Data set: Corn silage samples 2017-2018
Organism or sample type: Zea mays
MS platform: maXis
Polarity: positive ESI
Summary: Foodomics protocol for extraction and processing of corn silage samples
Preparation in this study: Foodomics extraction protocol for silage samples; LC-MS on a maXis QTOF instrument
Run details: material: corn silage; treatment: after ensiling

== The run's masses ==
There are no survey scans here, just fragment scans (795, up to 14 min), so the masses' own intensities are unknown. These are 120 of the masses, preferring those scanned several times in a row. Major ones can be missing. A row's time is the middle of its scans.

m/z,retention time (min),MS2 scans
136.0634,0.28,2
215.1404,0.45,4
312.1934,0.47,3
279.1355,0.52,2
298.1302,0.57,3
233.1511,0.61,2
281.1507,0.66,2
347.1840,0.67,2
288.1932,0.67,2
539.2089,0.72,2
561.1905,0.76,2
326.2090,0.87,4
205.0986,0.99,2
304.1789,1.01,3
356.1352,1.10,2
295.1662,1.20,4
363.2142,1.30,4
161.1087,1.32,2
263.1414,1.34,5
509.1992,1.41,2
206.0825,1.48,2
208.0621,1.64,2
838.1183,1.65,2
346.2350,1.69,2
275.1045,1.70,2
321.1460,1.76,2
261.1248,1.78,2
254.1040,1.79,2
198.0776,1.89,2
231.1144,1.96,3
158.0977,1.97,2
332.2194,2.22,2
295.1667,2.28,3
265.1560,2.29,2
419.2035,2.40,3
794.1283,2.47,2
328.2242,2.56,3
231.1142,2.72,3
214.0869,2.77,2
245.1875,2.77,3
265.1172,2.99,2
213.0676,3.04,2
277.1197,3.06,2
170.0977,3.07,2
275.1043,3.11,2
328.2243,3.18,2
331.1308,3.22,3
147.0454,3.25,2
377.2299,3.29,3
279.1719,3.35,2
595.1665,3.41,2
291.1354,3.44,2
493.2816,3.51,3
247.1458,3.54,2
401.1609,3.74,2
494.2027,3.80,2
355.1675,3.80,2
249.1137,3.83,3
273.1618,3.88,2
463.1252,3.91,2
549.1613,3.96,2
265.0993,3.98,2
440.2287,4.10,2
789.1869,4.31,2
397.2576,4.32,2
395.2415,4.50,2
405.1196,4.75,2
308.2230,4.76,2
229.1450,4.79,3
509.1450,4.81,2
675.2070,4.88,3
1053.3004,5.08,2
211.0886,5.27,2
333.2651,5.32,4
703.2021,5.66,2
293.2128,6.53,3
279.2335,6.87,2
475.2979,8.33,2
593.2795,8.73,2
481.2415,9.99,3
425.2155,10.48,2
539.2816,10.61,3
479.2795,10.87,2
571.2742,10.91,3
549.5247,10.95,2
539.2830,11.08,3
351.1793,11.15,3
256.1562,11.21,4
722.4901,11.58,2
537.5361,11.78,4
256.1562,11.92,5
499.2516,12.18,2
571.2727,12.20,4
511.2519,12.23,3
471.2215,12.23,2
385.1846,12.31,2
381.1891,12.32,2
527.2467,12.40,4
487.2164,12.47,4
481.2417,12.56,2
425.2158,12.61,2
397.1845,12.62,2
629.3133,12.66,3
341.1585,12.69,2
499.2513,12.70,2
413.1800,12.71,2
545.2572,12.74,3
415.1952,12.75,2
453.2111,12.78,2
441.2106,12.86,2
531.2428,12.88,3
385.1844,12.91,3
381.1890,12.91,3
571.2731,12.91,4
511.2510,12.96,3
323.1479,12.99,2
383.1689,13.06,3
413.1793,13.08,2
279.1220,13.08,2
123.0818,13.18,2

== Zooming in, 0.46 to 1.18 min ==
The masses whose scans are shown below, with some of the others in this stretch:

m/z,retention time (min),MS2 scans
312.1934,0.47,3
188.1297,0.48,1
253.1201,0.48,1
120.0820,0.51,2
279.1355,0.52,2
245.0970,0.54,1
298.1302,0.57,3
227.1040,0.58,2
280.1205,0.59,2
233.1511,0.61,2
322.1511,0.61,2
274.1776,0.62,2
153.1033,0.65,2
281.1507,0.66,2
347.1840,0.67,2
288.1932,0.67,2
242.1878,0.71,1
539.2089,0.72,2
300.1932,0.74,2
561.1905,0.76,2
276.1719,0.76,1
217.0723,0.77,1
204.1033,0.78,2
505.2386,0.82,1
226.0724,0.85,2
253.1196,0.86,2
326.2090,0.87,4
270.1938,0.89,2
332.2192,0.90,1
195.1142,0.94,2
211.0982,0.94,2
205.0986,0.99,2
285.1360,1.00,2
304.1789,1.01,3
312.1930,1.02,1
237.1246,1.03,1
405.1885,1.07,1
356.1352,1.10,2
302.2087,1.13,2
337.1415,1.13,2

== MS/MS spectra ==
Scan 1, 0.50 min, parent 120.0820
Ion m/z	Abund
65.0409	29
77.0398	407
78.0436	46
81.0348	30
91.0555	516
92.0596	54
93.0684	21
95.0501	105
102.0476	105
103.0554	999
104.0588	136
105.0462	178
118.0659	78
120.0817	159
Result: The ion is C8H10N+.
Annotated peaks: m/z 77.0398 C6H5+ (loss of C2H5N); m/z 91.0555 C7H7+ (loss of CH3N); m/z 103.0554 C8H7+ (loss of NH3); m/z 120.0817 C8H10N+ precursor

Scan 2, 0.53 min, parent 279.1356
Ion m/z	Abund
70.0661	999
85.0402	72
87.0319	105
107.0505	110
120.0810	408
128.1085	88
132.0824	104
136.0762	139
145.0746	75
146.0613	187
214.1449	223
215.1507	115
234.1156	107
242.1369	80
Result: Best ion formula, uncertain: C14H19N2O4+. Class: Carboxylic acids and derivatives.
Annotated peaks: m/z 70.0661 C4H8N+; m/z 85.0402 C3H5N2O+; m/z 107.0505 C7H7O+; m/z 120.0810 C8H10N+; m/z 128.1085 C7H14NO+; m/z 132.0824 C9H10N+; m/z 136.0762 C8H10NO+; m/z 146.0613 C9H8NO+; m/z 234.1156 C13H16NO3+ (loss of CH3NO)

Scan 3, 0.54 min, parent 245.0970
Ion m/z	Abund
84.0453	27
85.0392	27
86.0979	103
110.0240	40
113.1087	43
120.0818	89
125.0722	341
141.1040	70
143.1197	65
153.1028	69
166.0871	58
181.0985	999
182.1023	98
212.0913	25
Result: [M+H]+ of C10H16N2O3S; a weak lead is Cyclo(L-Pro-OMet), C[S+]([O-])CCC1NC(=O)C2CCCN2C1=O or something close to it. Class: Carboxylic acids and derivatives.
Annotated peaks: m/z 86.0979 C5H12N+; m/z 110.0240 C5H4NO2+; m/z 113.1087 C6H13N2+; m/z 120.0818 C8H10N+; m/z 125.0722 C6H9N2O+; m/z 141.1040 C7H13N2O+; m/z 143.1197 C7H15N2O+; m/z 153.1028 C8H13N2O+ (loss of C2H4O2S); m/z 166.0871 C9H12NO2+ (loss of CH5NOS); m/z 181.0985 C9H13N2O2+ (loss of CH4OS)

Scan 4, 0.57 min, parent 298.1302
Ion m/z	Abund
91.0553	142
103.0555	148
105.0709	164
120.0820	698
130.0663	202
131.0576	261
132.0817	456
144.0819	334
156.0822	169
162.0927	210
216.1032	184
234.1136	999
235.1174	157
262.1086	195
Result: C14H20NO6+; most likely C14H19NO6 as [M+H]+. No structure assigned. Class: Carboxylic acids and derivatives.
Annotated peaks: m/z 91.0553 C7H7+; m/z 103.0555 C8H7+; m/z 105.0709 C8H9+; m/z 120.0820 C8H10N+; m/z 130.0663 C9H8N+; m/z 132.0817 C9H10N+; m/z 144.0819 C10H10N+; m/z 156.0822 C11H10N+; m/z 162.0927 C10H12NO+; m/z 216.1032 C13H14NO2+; m/z 234.1136 C13H16NO3+ (loss of CH2O2 + H2O); m/z 262.1086 C14H16NO4+ (loss of 2 H2O)
Structure candidates for C14H19NO6 [M+H]+, most likely first: O=C(O)C(Cc1ccccc1)NCC1(O)OCC(O)C1O: 0.28; O=CC(NC(Cc1ccccc1)C(=O)O)C(O)C(O)CO (in silico): 0.05; O=C(O)C(Cc1ccccc1)N=CC(O)C(O)C(O)CO (in silico): 0.03; something else: 0.64

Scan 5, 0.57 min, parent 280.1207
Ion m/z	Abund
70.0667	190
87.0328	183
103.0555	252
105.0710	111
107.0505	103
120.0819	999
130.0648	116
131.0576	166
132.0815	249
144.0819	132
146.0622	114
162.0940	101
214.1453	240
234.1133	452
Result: Appears at about the same time as scan 4, and the two masses fit one molecule, C14H19NO6, as [M+H]+ there and [M+H-H2O]+ here. So this ion is probably C14H18NO5+.
Annotated peaks: m/z 70.0667 C4H8N+; m/z 103.0555 C8H7+; m/z 105.0710 C8H9+; m/z 107.0505 C7H7O+; m/z 120.0819 C8H10N+; m/z 132.0815 C9H10N+; m/z 144.0819 C10H10N+; m/z 146.0622 C9H8NO+; m/z 162.0940 C10H12NO+; m/z 234.1133 C13H16NO3+ (loss of CH2O2)

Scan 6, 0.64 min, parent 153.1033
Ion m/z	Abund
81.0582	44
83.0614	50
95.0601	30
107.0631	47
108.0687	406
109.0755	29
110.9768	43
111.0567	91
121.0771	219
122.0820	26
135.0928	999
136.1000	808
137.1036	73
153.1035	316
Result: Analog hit: Diethylmethyl pyrazine | CCc1ncc(C)nc1CC | [M+H]+ | delta +1.9793 | +O -CH2. Ion C8H13N2O+, neutral C8H12N2O. The formula is firmer than the structure.
Annotated peaks: m/z 83.0614 C4H7N2+ (loss of C4H6O); m/z 95.0601 C5H7N2+ (loss of C3H6O); m/z 111.0567 C5H7N2O+ (loss of C3H6); m/z 121.0771 C7H9N2+ (loss of CH4O); m/z 135.0928 C8H11N2+ (loss of H2O); m/z 153.1035 C8H13N2O+ precursor

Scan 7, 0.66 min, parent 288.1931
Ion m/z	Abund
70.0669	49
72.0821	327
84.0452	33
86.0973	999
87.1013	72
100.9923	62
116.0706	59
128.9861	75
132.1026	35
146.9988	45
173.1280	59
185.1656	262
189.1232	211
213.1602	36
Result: [M+H]+ of C13H25N3O4; a weak lead is Ile-Val-Gly, CCC(C)C(N)C(=O)NC(C(=O)NCC(=O)O)C(C)C or something close to it. Class: Polypeptides.
Annotated peaks: m/z 70.0669 C4H8N+; m/z 72.0821 C4H10N+; m/z 86.0973 C5H12N+; m/z 116.0706 C5H10NO2+; m/z 185.1656 C10H21N2O+
Structure candidates for C13H25N3O4 [M+H]+, most likely first: Ile-Val-Gly, CCC(C)C(N)C(=O)NC(C(=O)NCC(=O)O)C(C)C: 0.43; Val-Ile-Gly, CCC(C)C(NC(=O)C(N)C(C)C)C(=O)NCC(=O)O: 0.04; something else: 0.53

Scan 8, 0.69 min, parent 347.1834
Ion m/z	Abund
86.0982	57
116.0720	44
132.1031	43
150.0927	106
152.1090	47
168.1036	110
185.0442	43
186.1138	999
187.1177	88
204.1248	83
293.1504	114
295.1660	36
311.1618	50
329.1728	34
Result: Neutral losses: 3 H2O to 293.1504. Candidate ion formulas, none certain: C15H27N2O7+, score 0.75. Top candidate: [M+H]+ of C15H26N2O7. Under C15H27N2O7+: peaks explained: 311.1618 C15H23N2O5+, 293.1504 C15H21N2O4+, 204.1248 C9H18NO4+, 186.1138 C9H16NO3+, 168.1036 C9H14NO2+, 152.1090 C9H14NO+, 150.0927 C9H12NO+, 132.1031 C6H14NO2+, 116.0720 C5H10NO2+, 86.0982 C5H12N+. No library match.

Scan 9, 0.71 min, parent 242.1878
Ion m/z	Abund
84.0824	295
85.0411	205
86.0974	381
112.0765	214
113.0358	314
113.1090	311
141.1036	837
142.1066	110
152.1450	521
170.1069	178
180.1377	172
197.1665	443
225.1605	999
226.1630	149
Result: C12H24N3O2+; most likely C12H23N3O2 as [M+H]+. No structure assigned.
Annotated peaks: m/z 84.0824 C5H10N+; m/z 85.0411 C3H5N2O+; m/z 86.0974 C5H12N+; m/z 112.0765 C6H10NO+; m/z 113.0358 C4H5N2O2+; m/z 113.1090 C6H13N2+; m/z 141.1036 C7H13N2O+; m/z 152.1450 C10H18N+ (loss of C2H6N2O2); m/z 197.1665 C11H21N2O+ (loss of CH3NO); m/z 225.1605 C12H21N2O2+ (loss of NH3)
Structure candidates for C12H23N3O2 [M+H]+, most likely first: 3-(4-aminobutyl)-6-(2-methylpropyl)piperazine-2,5-dione, CC(C)CC1NC(=O)C(CCCCN)NC1=O: 0.25; 3-(4-aminobutyl)-6-[(2S)-butan-2-yl]piperazine-2,5-dione, CCC(C)C1NC(=O)C(CCCCN)NC1=O (in silico): 0.06; something else: 0.69

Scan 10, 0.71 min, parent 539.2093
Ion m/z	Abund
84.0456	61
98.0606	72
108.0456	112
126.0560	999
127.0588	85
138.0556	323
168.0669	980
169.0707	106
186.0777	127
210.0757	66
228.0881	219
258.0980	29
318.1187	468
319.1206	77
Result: C21H35N2O14+; most likely C21H34N2O14 as [M+H]+. No structure assigned. Class: Organooxygen compounds.
Annotated peaks: m/z 84.0456 C4H6NO+; m/z 98.0606 C5H8NO+; m/z 108.0456 C6H6NO+; m/z 126.0560 C6H8NO2+; m/z 138.0556 C7H8NO2+; m/z 168.0669 C8H10NO3+; m/z 186.0777 C8H12NO4+; m/z 228.0881 C10H14NO5+
Structure candidates for C21H34N2O14 [M+H]+, most likely first: (DAG)(NAM)-None, CC(=O)NC1C(OC2C(CO)OC(O)C(NC(C)=O)C2OC(C)C(=O)O)OC(COC(C)=O)C(O)C1O: 0.12; CC(=O)NC1C(O)OC(CO)C(OC2OC(COC(C)=O)C(O)C(OC(C)C(=O)O)C2NC(C)=O)C1O (in silico): 0.08; (NAG)(DAM)-None, CC(=O)NC1C(OC2C(COC(C)=O)OC(O)C(NC(C)=O)C2OC(C)C(=O)O)OC(CO)C(O)C1O: 0.05; something else: 0.75

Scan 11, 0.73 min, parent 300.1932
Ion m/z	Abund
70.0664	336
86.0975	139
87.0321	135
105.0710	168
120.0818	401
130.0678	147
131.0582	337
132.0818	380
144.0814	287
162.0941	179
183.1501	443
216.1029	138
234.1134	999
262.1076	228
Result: By mass alone: 132.0818 C9H10N+, 120.0818 C8H10N+, 105.0710 C8H9+, 86.0975 C5H12N+, 70.0664 C4H8N+. Often a marker: 120.0818 (phenylalanine immonium), 70.0664 (proline immonium); isomers are possible. Candidate ion formulas, none certain: C14H26N3O4+, score 0.10. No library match.

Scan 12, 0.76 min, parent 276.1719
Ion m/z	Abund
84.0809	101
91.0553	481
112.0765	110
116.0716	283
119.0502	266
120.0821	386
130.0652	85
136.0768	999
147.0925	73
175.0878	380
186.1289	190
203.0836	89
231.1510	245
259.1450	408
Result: The ion is C15H22N3O2+. Class: Carboxylic acids and derivatives.
Annotated peaks: m/z 84.0809 C5H10N+; m/z 91.0553 C7H7+; m/z 112.0765 C6H10NO+; m/z 116.0716 C5H10NO2+; m/z 119.0502 C8H7O+; m/z 120.0821 C8H10N+; m/z 130.0652 C9H8N+; m/z 136.0768 C8H10NO+; m/z 147.0925 C9H11N2+; m/z 175.0878 C10H11N2O+; m/z 186.1289 C13H16N+ (loss of C2H6N2O2); m/z 203.0836 C11H11N2O2+ (loss of C4H11N); m/z 231.1510 C14H19N2O+ (loss of CH3NO); m/z 259.1450 C15H19N2O2+ (loss of NH3)
Structure candidates for C15H21N3O2 [M+H]+, most likely first: 3-(4-aminobutyl)-6-benzylpiperazine-2,5-dione, NCCCCC1NC(=O)C(Cc2ccccc2)NC1=O: 0.22; CC(C)C1(C)N=C(C(N)Cc2ccc(O)cc2)NC1=O: 0.06; something else: 0.72

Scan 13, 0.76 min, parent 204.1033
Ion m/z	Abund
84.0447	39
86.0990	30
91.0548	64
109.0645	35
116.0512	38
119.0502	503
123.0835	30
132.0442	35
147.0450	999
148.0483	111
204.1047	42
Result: The ion is C12H14NO2+.
Annotated peaks: m/z 91.0548 C7H7+; m/z 119.0502 C8H7O+ (loss of C4H7NO); m/z 147.0450 C9H7O2+ (loss of C3H7N); m/z 204.1047 C12H14NO2+ precursor

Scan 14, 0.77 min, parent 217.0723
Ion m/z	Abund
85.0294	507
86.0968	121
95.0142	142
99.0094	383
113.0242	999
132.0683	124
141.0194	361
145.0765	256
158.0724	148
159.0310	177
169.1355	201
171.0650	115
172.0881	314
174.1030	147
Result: Neutral losses: C5H8O4 to 85.0294. By mass alone: 113.0242 C5H5O3+, 99.0094 C4H3O3+, 95.0142 C5H3O2+, 86.0968 C5H12N+, 85.0294 C4H5O2+. Formula: undetermined. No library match.

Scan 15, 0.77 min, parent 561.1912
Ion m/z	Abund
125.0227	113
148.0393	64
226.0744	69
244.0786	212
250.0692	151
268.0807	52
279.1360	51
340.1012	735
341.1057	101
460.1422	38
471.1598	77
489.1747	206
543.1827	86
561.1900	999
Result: Comes out with scan 10, and together they fit one molecule, C21H34N2O14, as [M+H]+ there and [M+Na]+ here. Without that clue: Neutral losses: H2O to 543.1827. Candidate ion formulas, none certain: C22H33N4O11S+, score 0.09. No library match.

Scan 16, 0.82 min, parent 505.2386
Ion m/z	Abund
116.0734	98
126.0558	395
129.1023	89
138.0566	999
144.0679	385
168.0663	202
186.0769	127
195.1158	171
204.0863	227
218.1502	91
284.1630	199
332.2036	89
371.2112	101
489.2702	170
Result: Formula: undetermined. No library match.

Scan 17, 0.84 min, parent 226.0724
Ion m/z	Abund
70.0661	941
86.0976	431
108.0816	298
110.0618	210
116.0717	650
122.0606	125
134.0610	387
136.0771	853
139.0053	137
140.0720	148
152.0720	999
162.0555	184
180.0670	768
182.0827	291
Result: C10H12NO5+; most likely C10H11NO5 as [M+H]+. No structure assigned. Class: Carboxylic acids and derivatives.
Annotated peaks: m/z 70.0661 C4H8N+; m/z 108.0816 C7H10N+; m/z 110.0618 C6H8NO+; m/z 122.0606 C7H8NO+; m/z 134.0610 C8H8NO+ (loss of C2H4O4); m/z 136.0771 C8H10NO+ (loss of C2H2O4); m/z 140.0720 C7H10NO2+ (loss of C3H2O3); m/z 152.0720 C8H10NO2+ (loss of C2H2O3); m/z 162.0555 C9H8NO2+ (loss of CH2O2 + H2O); m/z 180.0670 C9H10NO3+ (loss of CH2O2); m/z 182.0827 C9H12NO3+ (loss of CO2)

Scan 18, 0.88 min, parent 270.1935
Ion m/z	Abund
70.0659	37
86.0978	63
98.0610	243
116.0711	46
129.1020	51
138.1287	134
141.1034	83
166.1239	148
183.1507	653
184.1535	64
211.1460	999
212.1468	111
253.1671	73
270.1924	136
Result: C12H24N5O2+; most likely C12H23N5O2 as [M+H]+. No structure assigned. Class: Carboxylic acids and derivatives.
Annotated peaks: m/z 86.0978 C5H12N+; m/z 98.0610 C5H8NO+; m/z 116.0711 C5H10NO2+; m/z 138.1287 C9H16N+; m/z 141.1034 C7H13N2O+; m/z 166.1239 C10H16NO+; m/z 183.1507 C10H19N2O+ (loss of C2H5N3O); m/z 211.1460 C11H19N2O2+ (loss of CH5N3); m/z 253.1671 C12H21N4O2+ (loss of NH3); m/z 270.1924 C12H24N5O2+ precursor
Structure candidates for C12H23N5O2 [M+H]+, most likely first: cyclo(L-Leu-Arg), CC(C)CC1NC(=O)C(CCCNC(=N)N)NC1=O: 0.44; CCC(C)C1NC(=O)C(CCCNC(=N)N)NC1=O (in silico): 0.07; something else: 0.49

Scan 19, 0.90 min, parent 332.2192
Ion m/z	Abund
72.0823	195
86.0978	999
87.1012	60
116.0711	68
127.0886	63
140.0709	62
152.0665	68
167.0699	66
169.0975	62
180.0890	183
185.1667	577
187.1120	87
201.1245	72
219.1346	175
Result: C15H30N3O5+; most likely C15H29N3O5 as [M+H]+. No structure assigned.
Annotated peaks: m/z 72.0823 C4H10N+; m/z 86.0978 C5H12N+; m/z 116.0711 C5H10NO2+; m/z 127.0886 C6H11N2O+; m/z 140.0709 C7H10NO2+; m/z 169.0975 C8H13N2O2+; m/z 180.0890 C6H14NO5+; m/z 185.1667 C10H21N2O+; m/z 187.1120 C13H15O+; m/z 201.1245 C9H17N2O3+; m/z 219.1346 C9H19N2O4+
Structure candidates for C15H29N3O5 [M+H]+, most likely first: Leu-Val-Thr, CC(C)CC(N)C(=O)NC(C(=O)NC(C(=O)O)C(C)O)C(C)C: 0.20; Leu-Thr-Val, CC(C)CC(N)C(=O)NC(C(=O)NC(C(=O)O)C(C)C)C(C)O: 0.11; Leu-Ser-Ile, CCC(C)C(NC(=O)C(CO)NC(=O)C(N)CC(C)C)C(=O)O: 0.07; Ile-Ser-Ile, CCC(C)C(N)C(=O)NC(CO)C(=O)NC(C(=O)O)C(C)CC: 0.06; something else: 0.56

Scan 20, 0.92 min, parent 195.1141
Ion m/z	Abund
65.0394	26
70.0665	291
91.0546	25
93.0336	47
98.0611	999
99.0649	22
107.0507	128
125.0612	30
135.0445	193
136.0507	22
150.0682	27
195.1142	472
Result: The ion is C10H15N2O2+.
Annotated peaks: m/z 70.0665 C4H8N+; m/z 93.0336 C6H5O+; m/z 98.0611 C5H8NO+ (loss of C5H7NO); m/z 107.0507 C7H7O+ (loss of C3H8N2O); m/z 135.0445 C8H7O2+ (loss of C2H8N2); m/z 195.1142 C10H15N2O2+ precursor

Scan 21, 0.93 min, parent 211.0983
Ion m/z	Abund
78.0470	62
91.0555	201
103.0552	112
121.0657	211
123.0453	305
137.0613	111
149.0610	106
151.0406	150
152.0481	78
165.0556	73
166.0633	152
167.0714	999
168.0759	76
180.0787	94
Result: C11H15O4+; most likely C11H14O4 as [M+H]+. No structure assigned.
Annotated peaks: m/z 91.0555 C7H7+; m/z 103.0552 C8H7+; m/z 121.0657 C8H9O+ (loss of C3H6O3); m/z 123.0453 C7H7O2+ (loss of C4H8O2); m/z 137.0613 C8H9O2+ (loss of C3H6O2); m/z 149.0610 C9H9O2+ (loss of C2H6O2); m/z 151.0406 C8H7O3+ (loss of C3H8O); m/z 165.0556 C9H9O3+ (loss of C2H6O); m/z 167.0714 C9H11O3+ (loss of C2H4O)
Structure candidates for C11H14O4 [M+H]+, most likely first: 3-(4-hydroxy-3,5-dimethoxyphenyl)propanal, COc1cc(CCC=O)cc(OC)c1O: 0.15; something else: 0.85

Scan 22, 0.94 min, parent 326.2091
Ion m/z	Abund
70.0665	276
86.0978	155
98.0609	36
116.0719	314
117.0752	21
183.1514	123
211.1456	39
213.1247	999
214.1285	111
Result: [M+H]+ of C16H27N3O4; a weak lead is Ile-Pro-Pro, CCC(C)C(N)C(=O)N1CCCC1C(=O)N1CCCC1C(=O)O or something close to it. Class: Polypeptides.
Annotated peaks: m/z 70.0665 C4H8N+; m/z 86.0978 C5H12N+; m/z 116.0719 C5H10NO2+; m/z 183.1514 C10H19N2O+; m/z 213.1247 C10H17N2O3+
Structure candidates for C16H27N3O4 [M+H]+, most likely first: Ile-Pro-Pro, CCC(C)C(N)C(=O)N1CCCC1C(=O)N1CCCC1C(=O)O: 0.34; Leu-Pro-Pro, CC(C)CC(N)C(=O)N1CCCC1C(=O)N1CCCC1C(=O)O: 0.30; something else: 0.36

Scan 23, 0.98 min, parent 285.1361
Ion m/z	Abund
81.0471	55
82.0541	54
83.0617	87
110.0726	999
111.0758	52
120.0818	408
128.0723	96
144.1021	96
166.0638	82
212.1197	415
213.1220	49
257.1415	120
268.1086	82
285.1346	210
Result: The ion is C15H17N4O2+. Class: Carboxylic acids and derivatives.
Annotated peaks: m/z 83.0617 C4H7N2+; m/z 110.0726 C5H8N3+; m/z 120.0818 C8H10N+; m/z 128.0723 C6H10NO2+; m/z 166.0638 C7H8N3O2+; m/z 212.1197 C13H14N3+ (loss of C2H3NO2); m/z 257.1415 C14H17N4O+ (loss of CO); m/z 268.1086 C15H14N3O2+ (loss of NH3); m/z 285.1346 C15H17N4O2+ precursor
Structure candidates, most likely first: CYCLO(-HIS-PHE), O=C1NC(Cc2cnc[nH]2)C(=O)NC1Cc1ccccc1 as [M+H]+: 0.49; Phe-his, NC(Cc1ccccc1)C(=O)NC(Cc1cnc[nH]1)C(=O)O as [M+H-H2O]+: 0.14; something else: 0.37

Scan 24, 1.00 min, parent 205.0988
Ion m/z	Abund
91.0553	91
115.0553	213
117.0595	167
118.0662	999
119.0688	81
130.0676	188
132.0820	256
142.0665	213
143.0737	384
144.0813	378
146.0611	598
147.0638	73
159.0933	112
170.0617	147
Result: [M+H]+, C11H12N2O2, NC(Cc1c[nH]c2ccccc12)C(=O)O, Tryptophan [level 2] Stereochemistry is not determined. Belongs to Indoles and derivatives.
Annotated peaks: m/z 91.0553 C7H7+; m/z 115.0553 C9H7+ (loss of C2H6N2O2); m/z 118.0662 C8H8N+ (piece *c1c[nH]c2ccccc12); m/z 130.0676 C9H8N+ indolylmethyl (quinolinium); m/z 132.0820 C9H10N+ (piece *Cc1c[nH]c2ccccc12); m/z 142.0665 C10H8N+ (loss of CH5NO2); m/z 144.0813 C10H10N+ (loss of CH3NO2); m/z 146.0611 C9H8NO+ (loss of C2H5NO); m/z 159.0933 C10H11N2+ tryptophan immonium; m/z 170.0617 C11H8NO+ (loss of H2O + NH3)

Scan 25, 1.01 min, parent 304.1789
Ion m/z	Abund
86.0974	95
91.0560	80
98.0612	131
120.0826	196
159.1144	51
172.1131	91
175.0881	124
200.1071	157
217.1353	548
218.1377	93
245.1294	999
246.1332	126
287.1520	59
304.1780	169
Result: Likely N=C(N)NCCCC1NC(=O)C(Cc2ccccc2)NC1=O or a close isomer (C15H21N5O2, [M+H]+). Class: Carboxylic acids and derivatives.
Annotated peaks: m/z 86.0974 C5H12N+; m/z 91.0560 C7H7+; m/z 98.0612 C5H8NO+; m/z 120.0826 C8H10N+; m/z 159.1144 C7H15N2O2+; m/z 172.1131 C12H14N+; m/z 175.0881 C10H11N2O+; m/z 217.1353 C13H17N2O+ (loss of C2H5N3O); m/z 287.1520 C15H19N4O2+ (loss of NH3); m/z 304.1780 C15H22N5O2+ precursor

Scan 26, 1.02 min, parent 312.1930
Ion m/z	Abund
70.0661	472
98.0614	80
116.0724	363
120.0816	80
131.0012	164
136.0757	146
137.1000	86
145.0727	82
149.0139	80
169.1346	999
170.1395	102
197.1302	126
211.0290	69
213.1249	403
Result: Tentative: Val-pro-pro (C15H25N3O4, [M+H]+), CC(C)C(N)C(=O)N1CCCC1C(=O)N1CCCC1C(=O)O, or a close isomer. (Organic Polymers > Polypeptides).
Annotated peaks: m/z 70.0661 C4H8N+; m/z 116.0724 C5H10NO2+; m/z 169.1346 C9H17N2O+; m/z 197.1302 C10H17N2O2+; m/z 213.1249 C10H17N2O3+ (loss of C5H9NO)

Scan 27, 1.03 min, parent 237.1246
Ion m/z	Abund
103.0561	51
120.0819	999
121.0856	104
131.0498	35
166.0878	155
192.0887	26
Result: C12H17N2O3+; most likely C12H16N2O3 as [M+H]+. No structure assigned. Class: Carboxylic acids and derivatives.
Annotated peaks: m/z 103.0561 C8H7+; m/z 120.0819 C8H10N+; m/z 166.0878 C9H12NO2+ (loss of C3H5NO)
Structure candidates for C12H16N2O3 [M+H]+, most likely first: 2-(ethylcarbamoylamino)-3-phenylpropanoic acid, CCNC(=O)NC(Cc1ccccc1)C(=O)O: 0.14; Ala-phe, CC(N)C(=O)NC(Cc1ccccc1)C(=O)O: 0.11; beta-Ala-Phe, NCCC(=O)NC(Cc1ccccc1)C(=O)O: 0.05; something else: 0.70

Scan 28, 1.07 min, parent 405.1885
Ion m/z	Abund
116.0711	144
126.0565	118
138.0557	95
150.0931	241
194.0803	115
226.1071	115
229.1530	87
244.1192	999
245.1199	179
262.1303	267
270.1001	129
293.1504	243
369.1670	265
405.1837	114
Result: Neutral losses: 2 H2O to 369.1670. By mass alone: 116.0711 C5H10NO2+. Candidate ion formulas, none certain: C17H29N2O9+, score 0.17. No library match.

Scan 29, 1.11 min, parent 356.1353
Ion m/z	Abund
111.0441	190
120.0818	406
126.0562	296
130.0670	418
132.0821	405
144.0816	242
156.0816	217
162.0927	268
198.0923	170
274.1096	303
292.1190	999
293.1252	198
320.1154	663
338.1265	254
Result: C16H22NO8+; most likely C16H21NO8 as [M+H]+. No structure assigned. Class: Carboxylic acids and derivatives.
Annotated peaks: m/z 111.0441 C6H7O2+; m/z 120.0818 C8H10N+; m/z 126.0562 C6H8NO2+; m/z 130.0670 C9H8N+; m/z 132.0821 C9H10N+; m/z 144.0816 C10H10N+; m/z 156.0816 C11H10N+; m/z 162.0927 C10H12NO+; m/z 198.0923 C13H12NO+; m/z 274.1096 C15H16NO4+; m/z 292.1190 C15H18NO5+ (loss of CH2O2 + H2O); m/z 320.1154 C16H18NO6+ (loss of 2 H2O); m/z 338.1265 C16H20NO7+ (loss of H2O)
Structure candidates for C16H21NO8 [M+H]+, most likely first: COC1C(C(=O)NC(Cc2ccccc2)C(=O)O)OC(O)C(O)C1O (in silico): 0.10; COC1C(O)OC(C(=O)NC(Cc2ccccc2)C(=O)O)C(O)C1O (in silico): 0.03; something else: 0.87

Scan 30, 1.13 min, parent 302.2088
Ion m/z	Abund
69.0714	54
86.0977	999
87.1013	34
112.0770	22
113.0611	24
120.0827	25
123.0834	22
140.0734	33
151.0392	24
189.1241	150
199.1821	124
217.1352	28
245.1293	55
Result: C14H28N3O4+; most likely C14H27N3O4 as [M+H]+. No structure assigned.
Annotated peaks: m/z 69.0714 C5H9+; m/z 86.0977 C5H12N+; m/z 189.1241 C8H17N2O3+; m/z 199.1821 C11H23N2O+

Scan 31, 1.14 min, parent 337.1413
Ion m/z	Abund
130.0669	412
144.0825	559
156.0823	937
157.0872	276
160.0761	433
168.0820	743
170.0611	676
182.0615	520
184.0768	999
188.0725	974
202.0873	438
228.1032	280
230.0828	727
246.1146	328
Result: Formula only (level 4): C16H20N2O6, [M+H]+.
Annotated peaks: m/z 130.0669 C9H8N+; m/z 144.0825 C10H10N+; m/z 156.0823 C11H10N+; m/z 160.0761 C10H10NO+; m/z 168.0820 C12H10N+; m/z 170.0611 C11H8NO+; m/z 182.0615 C12H8NO+; m/z 184.0768 C12H10NO+; m/z 188.0725 C11H10NO2+; m/z 202.0873 C12H12NO2+; m/z 228.1032 C14H14NO2+; m/z 230.0828 C13H12NO3+; m/z 246.1146 C14H16NO3+ (loss of C2H5NO3)

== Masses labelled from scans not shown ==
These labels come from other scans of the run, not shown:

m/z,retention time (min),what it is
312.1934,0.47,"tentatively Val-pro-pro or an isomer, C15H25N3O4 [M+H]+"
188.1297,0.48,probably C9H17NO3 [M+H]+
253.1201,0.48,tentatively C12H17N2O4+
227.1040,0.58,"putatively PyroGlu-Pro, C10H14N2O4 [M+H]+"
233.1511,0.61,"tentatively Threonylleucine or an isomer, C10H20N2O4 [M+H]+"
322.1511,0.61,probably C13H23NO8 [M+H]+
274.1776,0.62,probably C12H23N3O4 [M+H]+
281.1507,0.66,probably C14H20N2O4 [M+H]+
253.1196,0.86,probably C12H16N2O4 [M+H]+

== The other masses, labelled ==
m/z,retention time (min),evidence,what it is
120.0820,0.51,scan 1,C8H10N+
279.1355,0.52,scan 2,tentatively C14H19N2O4+
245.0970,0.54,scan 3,"tentatively Cyclo(L-Pro-OMet) or an isomer, C10H16N2O3S [M+H]+"
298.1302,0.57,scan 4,probably C14H19NO6 [M+H]+
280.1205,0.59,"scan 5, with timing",probably [M+H-H2O]+ of the molecule that gives 298.1302 (C14H19NO6)
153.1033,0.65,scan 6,probably C8H12N2O [M+H]+
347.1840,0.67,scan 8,no label
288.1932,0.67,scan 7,"tentatively Ile-Val-Gly or an isomer, C13H25N3O4 [M+H]+"
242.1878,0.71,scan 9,probably C12H23N3O2 [M+H]+
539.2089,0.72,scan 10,probably C21H34N2O14 [M+H]+
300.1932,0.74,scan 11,no label
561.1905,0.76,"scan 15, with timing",probably [M+Na]+ of the molecule that gives 539.2089 (C21H34N2O14)
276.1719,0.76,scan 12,C15H22N3O2+
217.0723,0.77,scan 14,no label
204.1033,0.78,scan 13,C12H14NO2+
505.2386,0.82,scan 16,no label
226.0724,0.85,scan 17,probably C10H11NO5 [M+H]+
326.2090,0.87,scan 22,"tentatively Ile-Pro-Pro or an isomer, C16H27N3O4 [M+H]+"
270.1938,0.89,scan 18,probably C12H23N5O2 [M+H]+
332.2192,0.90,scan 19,probably C15H29N3O5 [M+H]+
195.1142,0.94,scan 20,C10H15N2O2+
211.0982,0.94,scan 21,probably C11H14O4 [M+H]+
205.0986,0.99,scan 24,"putatively Tryptophan, C11H12N2O2 [M+H]+"
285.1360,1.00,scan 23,C15H17N4O2+
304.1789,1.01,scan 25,"likely N=C(N)NCCCC1NC(=O)C(Cc2ccccc2)NC1=O or an isomer, C15H21N5O2 [M+H]+"
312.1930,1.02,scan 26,"tentatively Val-pro-pro or an isomer, C15H25N3O4 [M+H]+"
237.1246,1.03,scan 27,probably C12H16N2O3 [M+H]+
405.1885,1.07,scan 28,no label
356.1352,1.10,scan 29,probably C16H21NO8 [M+H]+
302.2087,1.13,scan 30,probably C14H27N3O4 [M+H]+
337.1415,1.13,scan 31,probably C16H20N2O6 [M+H]+

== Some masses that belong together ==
- At 0.57 min, 2 masses probably come from one molecule, C14H19NO6: 298.1302 [M+H]+ and 280.1205 [M+H-H2O]+.
- At 0.72 min, 2 masses probably come from one molecule, C21H34N2O14: 539.2089 [M+H]+ and 561.1905 [M+Na]+.